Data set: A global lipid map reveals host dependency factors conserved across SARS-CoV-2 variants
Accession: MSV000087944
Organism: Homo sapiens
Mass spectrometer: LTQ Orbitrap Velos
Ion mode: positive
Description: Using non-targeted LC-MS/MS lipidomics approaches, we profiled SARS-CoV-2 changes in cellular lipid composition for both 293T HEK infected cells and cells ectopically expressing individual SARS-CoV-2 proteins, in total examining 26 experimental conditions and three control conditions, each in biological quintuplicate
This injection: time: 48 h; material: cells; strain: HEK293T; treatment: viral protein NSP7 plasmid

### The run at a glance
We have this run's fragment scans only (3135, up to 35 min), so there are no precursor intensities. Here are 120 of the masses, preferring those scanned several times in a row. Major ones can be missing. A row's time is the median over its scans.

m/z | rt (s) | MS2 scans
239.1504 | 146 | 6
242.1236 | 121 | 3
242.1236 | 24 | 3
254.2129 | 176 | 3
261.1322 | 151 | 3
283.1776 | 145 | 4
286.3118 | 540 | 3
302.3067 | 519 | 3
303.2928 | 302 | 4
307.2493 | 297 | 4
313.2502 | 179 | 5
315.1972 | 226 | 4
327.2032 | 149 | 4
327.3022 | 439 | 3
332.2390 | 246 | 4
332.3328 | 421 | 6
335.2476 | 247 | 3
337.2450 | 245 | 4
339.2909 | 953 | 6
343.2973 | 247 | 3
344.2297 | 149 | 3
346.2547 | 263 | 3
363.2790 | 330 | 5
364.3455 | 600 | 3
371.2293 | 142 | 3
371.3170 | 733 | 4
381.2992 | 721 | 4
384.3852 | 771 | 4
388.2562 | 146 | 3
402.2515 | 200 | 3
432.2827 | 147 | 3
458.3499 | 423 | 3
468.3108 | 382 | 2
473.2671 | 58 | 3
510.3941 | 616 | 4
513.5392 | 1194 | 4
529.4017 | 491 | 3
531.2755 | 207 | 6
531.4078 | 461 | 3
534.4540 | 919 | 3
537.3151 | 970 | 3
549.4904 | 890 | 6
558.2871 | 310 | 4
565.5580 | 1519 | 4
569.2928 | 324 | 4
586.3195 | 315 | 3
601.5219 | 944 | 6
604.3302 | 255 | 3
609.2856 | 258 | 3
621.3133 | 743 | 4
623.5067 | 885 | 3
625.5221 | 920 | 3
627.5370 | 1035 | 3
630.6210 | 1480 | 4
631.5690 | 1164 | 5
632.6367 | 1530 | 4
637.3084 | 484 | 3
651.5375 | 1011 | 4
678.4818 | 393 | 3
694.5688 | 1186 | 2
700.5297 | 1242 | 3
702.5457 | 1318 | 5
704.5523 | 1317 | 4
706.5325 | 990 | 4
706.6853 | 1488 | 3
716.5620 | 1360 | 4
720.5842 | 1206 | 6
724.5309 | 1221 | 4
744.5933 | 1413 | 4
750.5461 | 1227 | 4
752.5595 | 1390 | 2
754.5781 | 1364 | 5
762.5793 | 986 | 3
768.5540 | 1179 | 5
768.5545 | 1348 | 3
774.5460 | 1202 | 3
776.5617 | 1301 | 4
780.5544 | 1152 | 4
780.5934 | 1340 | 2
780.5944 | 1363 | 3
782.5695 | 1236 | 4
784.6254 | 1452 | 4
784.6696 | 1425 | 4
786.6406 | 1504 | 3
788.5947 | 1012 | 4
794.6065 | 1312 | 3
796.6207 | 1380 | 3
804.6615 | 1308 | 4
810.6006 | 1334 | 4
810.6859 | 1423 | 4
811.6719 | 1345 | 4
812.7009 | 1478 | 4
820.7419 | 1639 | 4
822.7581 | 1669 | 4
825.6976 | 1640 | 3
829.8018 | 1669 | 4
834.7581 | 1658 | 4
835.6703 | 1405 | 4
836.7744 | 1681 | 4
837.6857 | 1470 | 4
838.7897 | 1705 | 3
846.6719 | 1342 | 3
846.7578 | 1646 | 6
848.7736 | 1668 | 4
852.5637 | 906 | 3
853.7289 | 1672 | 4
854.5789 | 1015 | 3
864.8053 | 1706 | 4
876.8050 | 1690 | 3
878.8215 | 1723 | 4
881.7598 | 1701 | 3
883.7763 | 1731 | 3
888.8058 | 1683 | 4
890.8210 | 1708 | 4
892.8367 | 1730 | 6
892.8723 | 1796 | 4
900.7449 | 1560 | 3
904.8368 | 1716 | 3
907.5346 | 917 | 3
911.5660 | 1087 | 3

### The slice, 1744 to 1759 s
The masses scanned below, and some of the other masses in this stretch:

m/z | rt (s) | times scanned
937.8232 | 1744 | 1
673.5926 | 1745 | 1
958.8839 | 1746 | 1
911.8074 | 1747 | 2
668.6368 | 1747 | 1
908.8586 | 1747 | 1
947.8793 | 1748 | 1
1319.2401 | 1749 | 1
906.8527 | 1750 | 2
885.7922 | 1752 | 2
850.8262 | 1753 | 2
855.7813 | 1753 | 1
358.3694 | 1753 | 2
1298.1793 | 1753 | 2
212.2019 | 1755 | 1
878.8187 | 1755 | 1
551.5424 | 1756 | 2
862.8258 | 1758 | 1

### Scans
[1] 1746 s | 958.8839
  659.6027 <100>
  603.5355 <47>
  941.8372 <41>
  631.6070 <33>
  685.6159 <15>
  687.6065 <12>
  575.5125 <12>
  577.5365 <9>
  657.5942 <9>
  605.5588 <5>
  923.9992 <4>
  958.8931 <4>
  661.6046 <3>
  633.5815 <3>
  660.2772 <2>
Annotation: Assigned ions: 659.6027 C43H79O4+, 631.6070 C42H79O3+, 603.5355 C39H71O4+. [M+NH4]+ of TG 58:3, C61H112O6 (rule-based lipid annotation).

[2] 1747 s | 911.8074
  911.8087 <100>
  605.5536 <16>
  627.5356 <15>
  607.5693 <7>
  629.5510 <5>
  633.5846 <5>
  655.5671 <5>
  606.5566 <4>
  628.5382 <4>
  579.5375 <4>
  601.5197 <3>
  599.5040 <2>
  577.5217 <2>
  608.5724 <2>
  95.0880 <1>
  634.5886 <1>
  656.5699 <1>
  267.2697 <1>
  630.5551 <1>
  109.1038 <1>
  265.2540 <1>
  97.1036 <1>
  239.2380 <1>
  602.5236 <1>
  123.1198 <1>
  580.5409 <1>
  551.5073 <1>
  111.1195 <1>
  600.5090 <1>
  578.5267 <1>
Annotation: C57H108NaO6+; most likely C57H108O6 as [M+Na]+. No structure assigned.

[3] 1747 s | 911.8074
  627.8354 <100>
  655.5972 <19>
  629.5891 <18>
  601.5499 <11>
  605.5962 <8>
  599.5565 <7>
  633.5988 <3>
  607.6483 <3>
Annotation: Ion formula C57H108NaO6+; adduct and structure open. A better scan would help confirm this. Some main peaks are unassigned, so the spectrum may be mixed.

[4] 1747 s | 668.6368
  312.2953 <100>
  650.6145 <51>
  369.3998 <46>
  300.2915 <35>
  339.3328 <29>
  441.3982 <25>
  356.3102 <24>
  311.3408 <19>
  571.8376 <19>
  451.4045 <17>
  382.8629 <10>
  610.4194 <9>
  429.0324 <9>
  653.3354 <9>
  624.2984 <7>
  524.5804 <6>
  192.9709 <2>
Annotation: Assigned product ions: 524.5804 C35H74NO+, 300.2915 C18H38NO2+. Ion formula probably C45H82NO2+.

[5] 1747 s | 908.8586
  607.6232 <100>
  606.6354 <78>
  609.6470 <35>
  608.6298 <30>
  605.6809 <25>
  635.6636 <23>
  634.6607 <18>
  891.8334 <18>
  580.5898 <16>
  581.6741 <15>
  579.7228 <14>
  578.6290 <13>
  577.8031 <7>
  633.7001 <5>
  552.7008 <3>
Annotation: Precursor loses NH3 to 891.8334. Ion formula probably C57H112NO6+. What was isolated is the M+2 isotope of that ion.

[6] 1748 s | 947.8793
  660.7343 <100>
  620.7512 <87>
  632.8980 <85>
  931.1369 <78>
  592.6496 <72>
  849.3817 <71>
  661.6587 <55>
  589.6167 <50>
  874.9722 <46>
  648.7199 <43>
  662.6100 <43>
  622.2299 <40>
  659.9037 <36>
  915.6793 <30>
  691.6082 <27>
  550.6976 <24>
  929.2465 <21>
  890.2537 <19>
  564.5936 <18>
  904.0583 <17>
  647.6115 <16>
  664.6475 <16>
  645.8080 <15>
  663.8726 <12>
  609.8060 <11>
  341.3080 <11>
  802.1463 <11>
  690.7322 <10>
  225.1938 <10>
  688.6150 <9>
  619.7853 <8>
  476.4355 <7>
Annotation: Ion formula probably C59H115N2O6+. This ion alone may not settle the call.

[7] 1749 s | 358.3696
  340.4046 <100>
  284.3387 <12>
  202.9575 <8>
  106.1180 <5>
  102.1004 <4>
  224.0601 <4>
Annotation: Ion formula probably C22H48NO2+.

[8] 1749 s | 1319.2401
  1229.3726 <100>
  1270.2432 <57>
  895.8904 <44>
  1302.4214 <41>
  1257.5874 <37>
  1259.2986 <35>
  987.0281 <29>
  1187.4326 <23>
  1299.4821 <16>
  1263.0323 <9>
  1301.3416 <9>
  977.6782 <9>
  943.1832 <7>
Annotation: Ion formula probably C90H160NO4+. This ion alone may not settle the call.

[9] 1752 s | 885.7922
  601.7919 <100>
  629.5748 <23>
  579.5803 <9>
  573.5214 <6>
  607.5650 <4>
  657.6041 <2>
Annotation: Ion formula C55H106NaO6+; adduct and structure open. A better scan would help confirm this. Some main peaks are unassigned, so the spectrum may be mixed.

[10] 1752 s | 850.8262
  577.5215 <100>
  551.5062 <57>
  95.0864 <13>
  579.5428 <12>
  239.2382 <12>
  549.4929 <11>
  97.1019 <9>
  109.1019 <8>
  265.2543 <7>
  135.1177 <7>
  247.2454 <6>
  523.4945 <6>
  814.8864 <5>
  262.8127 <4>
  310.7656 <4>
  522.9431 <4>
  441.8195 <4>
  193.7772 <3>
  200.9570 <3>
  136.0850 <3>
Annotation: Ion formula probably C54H108NO5+. A better scan would help confirm this. Some main peaks are unassigned, so the spectrum may be mixed.

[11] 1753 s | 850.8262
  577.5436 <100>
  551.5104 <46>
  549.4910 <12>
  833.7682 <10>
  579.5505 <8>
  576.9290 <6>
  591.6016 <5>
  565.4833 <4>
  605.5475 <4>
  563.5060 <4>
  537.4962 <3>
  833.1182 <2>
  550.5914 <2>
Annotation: Ion formula probably C54H108NO5+.

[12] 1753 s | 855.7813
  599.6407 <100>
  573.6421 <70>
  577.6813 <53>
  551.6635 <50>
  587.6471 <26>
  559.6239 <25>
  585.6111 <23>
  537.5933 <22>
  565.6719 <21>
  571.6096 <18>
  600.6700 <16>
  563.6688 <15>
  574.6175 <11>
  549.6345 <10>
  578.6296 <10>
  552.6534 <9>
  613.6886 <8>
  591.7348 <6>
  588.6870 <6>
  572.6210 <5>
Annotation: Ion formula probably C54H104NaO5+. This ion alone may not settle the call.

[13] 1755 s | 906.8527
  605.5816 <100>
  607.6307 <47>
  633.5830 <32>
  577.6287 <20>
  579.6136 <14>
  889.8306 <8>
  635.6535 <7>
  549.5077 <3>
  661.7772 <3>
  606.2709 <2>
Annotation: Elutes with scan 2, and the two masses fit one molecule, C57H108O6, as [M+Na]+ there and [M+NH4]+ here. That would make the ion C57H112NO6+.

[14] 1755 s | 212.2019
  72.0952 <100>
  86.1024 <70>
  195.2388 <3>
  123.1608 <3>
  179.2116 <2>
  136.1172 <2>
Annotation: Ion formula probably C13H26NO+. A better scan would help confirm this. Some main peaks are unassigned, so the spectrum may be mixed.

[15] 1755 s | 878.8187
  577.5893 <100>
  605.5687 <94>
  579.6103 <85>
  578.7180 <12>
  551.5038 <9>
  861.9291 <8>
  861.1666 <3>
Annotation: Ion formula probably C55H108NO6+. A better scan would help confirm this.

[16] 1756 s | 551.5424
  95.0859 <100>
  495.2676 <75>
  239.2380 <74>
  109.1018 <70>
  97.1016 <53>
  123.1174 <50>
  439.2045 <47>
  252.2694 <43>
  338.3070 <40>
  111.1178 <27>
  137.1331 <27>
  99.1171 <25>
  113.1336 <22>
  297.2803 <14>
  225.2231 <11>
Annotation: Low-mass fragments fit 123.1174 C9H15+, 111.1178 C8H15+, 109.1018 C8H13+, 97.1016 C7H13+, 95.0859 C7H11+. No confident formula. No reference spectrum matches.

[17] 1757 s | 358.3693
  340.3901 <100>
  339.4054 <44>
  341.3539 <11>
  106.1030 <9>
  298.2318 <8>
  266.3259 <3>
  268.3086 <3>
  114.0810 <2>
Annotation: Ion formula probably C22H48NO2+. Some main peaks are unassigned, so the spectrum may be mixed.

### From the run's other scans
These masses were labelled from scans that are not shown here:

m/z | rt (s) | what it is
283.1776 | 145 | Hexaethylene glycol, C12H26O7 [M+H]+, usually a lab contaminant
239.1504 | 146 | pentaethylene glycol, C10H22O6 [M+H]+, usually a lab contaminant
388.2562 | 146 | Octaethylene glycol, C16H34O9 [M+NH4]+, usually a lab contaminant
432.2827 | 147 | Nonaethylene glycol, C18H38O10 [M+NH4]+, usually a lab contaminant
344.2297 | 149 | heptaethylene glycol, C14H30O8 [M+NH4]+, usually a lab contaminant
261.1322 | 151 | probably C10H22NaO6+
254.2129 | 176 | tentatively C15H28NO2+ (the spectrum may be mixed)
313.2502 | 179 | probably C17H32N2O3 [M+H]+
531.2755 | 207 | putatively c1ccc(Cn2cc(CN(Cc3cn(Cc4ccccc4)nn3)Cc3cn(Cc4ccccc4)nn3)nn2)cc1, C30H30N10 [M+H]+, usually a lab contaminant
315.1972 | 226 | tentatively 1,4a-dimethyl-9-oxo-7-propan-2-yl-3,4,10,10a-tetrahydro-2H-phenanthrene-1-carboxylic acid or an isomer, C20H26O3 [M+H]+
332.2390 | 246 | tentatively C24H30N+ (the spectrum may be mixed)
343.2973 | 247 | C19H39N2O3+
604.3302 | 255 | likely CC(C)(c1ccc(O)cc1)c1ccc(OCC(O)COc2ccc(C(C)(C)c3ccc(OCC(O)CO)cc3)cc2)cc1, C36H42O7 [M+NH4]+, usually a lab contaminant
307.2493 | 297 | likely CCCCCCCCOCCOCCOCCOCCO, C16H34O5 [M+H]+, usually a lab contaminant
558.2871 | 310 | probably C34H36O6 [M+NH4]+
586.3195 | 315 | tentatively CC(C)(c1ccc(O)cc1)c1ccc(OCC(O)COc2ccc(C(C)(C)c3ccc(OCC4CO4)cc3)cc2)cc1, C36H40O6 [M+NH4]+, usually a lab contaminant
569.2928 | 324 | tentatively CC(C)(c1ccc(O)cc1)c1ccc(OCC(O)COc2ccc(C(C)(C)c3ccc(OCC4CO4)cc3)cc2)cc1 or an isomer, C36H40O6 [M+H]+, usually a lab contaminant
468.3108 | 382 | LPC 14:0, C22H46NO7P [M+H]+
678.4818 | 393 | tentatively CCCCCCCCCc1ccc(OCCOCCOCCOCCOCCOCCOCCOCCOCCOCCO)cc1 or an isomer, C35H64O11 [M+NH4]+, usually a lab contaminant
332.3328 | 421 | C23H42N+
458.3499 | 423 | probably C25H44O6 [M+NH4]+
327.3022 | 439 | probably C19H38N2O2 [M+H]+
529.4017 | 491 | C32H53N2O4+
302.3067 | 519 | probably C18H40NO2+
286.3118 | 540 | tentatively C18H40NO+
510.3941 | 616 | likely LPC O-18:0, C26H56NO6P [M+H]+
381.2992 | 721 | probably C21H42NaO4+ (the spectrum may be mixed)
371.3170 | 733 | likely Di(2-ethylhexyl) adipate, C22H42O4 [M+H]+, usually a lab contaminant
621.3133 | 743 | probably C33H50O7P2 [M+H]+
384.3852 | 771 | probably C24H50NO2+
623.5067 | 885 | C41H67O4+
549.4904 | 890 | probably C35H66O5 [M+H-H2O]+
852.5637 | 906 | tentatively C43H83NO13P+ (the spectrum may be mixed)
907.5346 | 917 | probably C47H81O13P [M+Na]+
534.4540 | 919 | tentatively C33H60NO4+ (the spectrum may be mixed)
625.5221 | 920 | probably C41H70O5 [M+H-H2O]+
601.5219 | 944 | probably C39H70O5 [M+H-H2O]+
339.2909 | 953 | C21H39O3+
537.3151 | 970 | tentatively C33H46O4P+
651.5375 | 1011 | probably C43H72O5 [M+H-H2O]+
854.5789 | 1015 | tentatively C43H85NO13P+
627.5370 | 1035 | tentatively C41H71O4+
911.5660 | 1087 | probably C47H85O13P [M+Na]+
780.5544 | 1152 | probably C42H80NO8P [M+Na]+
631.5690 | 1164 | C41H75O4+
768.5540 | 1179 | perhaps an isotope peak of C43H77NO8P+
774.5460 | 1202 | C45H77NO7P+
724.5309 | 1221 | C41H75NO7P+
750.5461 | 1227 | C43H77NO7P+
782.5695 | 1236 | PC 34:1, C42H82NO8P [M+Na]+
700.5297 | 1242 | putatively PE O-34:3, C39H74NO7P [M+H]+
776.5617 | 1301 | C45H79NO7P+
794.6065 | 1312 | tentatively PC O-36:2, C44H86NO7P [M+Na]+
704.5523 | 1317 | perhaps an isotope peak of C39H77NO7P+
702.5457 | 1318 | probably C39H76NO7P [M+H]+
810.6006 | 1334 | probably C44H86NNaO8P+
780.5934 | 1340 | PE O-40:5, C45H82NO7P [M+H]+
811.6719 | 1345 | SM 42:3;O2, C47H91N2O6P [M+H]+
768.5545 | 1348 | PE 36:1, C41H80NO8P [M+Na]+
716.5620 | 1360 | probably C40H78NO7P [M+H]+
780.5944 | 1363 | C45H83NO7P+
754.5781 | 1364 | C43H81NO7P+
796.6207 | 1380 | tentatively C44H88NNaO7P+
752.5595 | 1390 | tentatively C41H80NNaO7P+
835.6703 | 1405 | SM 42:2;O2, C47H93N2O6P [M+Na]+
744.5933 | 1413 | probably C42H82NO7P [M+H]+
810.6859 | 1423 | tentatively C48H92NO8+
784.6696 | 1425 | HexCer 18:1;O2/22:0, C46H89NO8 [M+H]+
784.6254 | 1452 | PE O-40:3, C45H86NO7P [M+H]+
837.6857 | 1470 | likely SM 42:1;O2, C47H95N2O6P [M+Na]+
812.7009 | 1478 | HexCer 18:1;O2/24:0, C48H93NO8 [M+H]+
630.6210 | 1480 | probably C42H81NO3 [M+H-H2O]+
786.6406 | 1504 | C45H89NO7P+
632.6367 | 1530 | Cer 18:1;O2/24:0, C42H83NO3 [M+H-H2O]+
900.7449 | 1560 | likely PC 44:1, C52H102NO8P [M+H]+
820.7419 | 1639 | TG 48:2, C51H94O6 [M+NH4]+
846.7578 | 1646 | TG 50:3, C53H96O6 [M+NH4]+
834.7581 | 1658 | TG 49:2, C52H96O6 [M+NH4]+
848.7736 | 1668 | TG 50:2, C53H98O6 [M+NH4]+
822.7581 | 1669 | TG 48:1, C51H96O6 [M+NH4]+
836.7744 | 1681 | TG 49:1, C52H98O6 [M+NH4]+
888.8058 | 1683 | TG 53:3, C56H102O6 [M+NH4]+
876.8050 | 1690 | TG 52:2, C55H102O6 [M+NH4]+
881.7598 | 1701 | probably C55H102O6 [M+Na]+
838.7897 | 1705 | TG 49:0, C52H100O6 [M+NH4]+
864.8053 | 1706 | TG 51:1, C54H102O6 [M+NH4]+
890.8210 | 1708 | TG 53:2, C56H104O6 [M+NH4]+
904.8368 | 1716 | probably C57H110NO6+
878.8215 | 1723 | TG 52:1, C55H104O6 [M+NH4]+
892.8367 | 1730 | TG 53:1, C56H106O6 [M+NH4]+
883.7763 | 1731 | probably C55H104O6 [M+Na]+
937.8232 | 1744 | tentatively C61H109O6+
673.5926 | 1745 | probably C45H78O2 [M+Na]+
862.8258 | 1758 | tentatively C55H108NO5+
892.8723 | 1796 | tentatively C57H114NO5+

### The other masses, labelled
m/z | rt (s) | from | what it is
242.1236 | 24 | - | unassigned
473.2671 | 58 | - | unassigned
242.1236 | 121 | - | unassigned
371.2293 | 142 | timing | probably [M+H]+ of the molecule that gives 388.2562 (Octaethylene glycol), usually a lab contaminant
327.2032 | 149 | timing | probably [M+H]+ of the molecule that gives 344.2297 (heptaethylene glycol), usually a lab contaminant
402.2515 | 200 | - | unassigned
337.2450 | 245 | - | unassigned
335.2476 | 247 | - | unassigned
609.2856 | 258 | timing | probably [M+Na]+ of the molecule that gives 604.3302 (C36H42O7), usually a lab contaminant
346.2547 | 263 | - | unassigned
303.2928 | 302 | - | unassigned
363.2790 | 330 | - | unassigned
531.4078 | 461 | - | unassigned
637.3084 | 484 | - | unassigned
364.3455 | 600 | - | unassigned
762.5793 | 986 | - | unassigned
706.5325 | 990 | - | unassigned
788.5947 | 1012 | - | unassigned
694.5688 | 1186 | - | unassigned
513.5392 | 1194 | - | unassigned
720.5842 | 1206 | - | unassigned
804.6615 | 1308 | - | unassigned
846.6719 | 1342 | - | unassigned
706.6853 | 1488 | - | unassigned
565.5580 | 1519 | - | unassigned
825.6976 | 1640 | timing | probably [M+Na]+ of the molecule that gives 820.7419 (TG 48:2)
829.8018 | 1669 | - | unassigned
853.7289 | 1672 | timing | probably [M+Na]+ of the molecule that gives 848.7736 (TG 50:2)
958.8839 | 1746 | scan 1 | TG 58:3, C61H112O6 [M+NH4]+
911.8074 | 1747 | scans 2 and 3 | probably C57H108O6 [M+Na]+
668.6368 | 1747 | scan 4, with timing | probably [M+NH4]+ of the molecule that gives 673.5926 (C45H78O2)
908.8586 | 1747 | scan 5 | perhaps an isotope peak of C57H112NO6+
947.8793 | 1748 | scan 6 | tentatively C59H115N2O6+
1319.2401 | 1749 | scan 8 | tentatively C90H160NO4+
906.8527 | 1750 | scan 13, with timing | probably [M+NH4]+ of the molecule that gives 911.8074 (C57H108O6)
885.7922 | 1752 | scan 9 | probably C55H106NaO6+ (the spectrum may be mixed)
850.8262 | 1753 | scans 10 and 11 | tentatively C54H108NO5+ (the spectrum may be mixed)
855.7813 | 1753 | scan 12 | tentatively C54H104NaO5+
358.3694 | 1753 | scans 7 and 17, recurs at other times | tentatively C22H48NO2+ (perhaps background, or a peak's tail)
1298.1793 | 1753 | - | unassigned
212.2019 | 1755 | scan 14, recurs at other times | tentatively C13H26NO+ (the spectrum may be mixed) (perhaps background, or a peak's tail)
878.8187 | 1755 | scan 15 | tentatively C55H108NO6+
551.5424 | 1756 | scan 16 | unassigned

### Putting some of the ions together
- At 146 s, 2 masses probably come from one molecule, Octaethylene glycol (C16H34O9), usually a lab contaminant: 388.2562 [M+NH4]+ and 371.2293 [M+H]+.
- At 149 s, 2 masses probably come from one molecule, heptaethylene glycol (C14H30O8), usually a lab contaminant: 344.2297 [M+NH4]+ and 327.2032 [M+H]+.
- At 255 s, 2 masses probably come from one molecule, likely CC(C)(c1ccc(O)cc1)c1ccc(OCC(O)COc2ccc(C(C)(C)c3ccc(OCC(O)CO)cc3)cc2)cc1 (C36H42O7), usually a lab contaminant: 604.3302 [M+NH4]+ and 609.2856 [M+Na]+.
- At 1639 s, 2 masses probably come from one molecule, TG 48:2 (C51H94O6): 820.7419 [M+NH4]+ and 825.6976 [M+Na]+.
- At 1668 s, 2 masses probably come from one molecule, TG 50:2 (C53H98O6): 848.7736 [M+NH4]+ and 853.7289 [M+Na]+.
- At 1745 s, 2 masses probably come from one molecule, C45H78O2: 673.5926 [M+Na]+ and 668.6368 [M+NH4]+.
- At 1747 s, 2 masses probably come from one molecule, C57H108O6: 911.8074 [M+Na]+ and 906.8527 [M+NH4]+.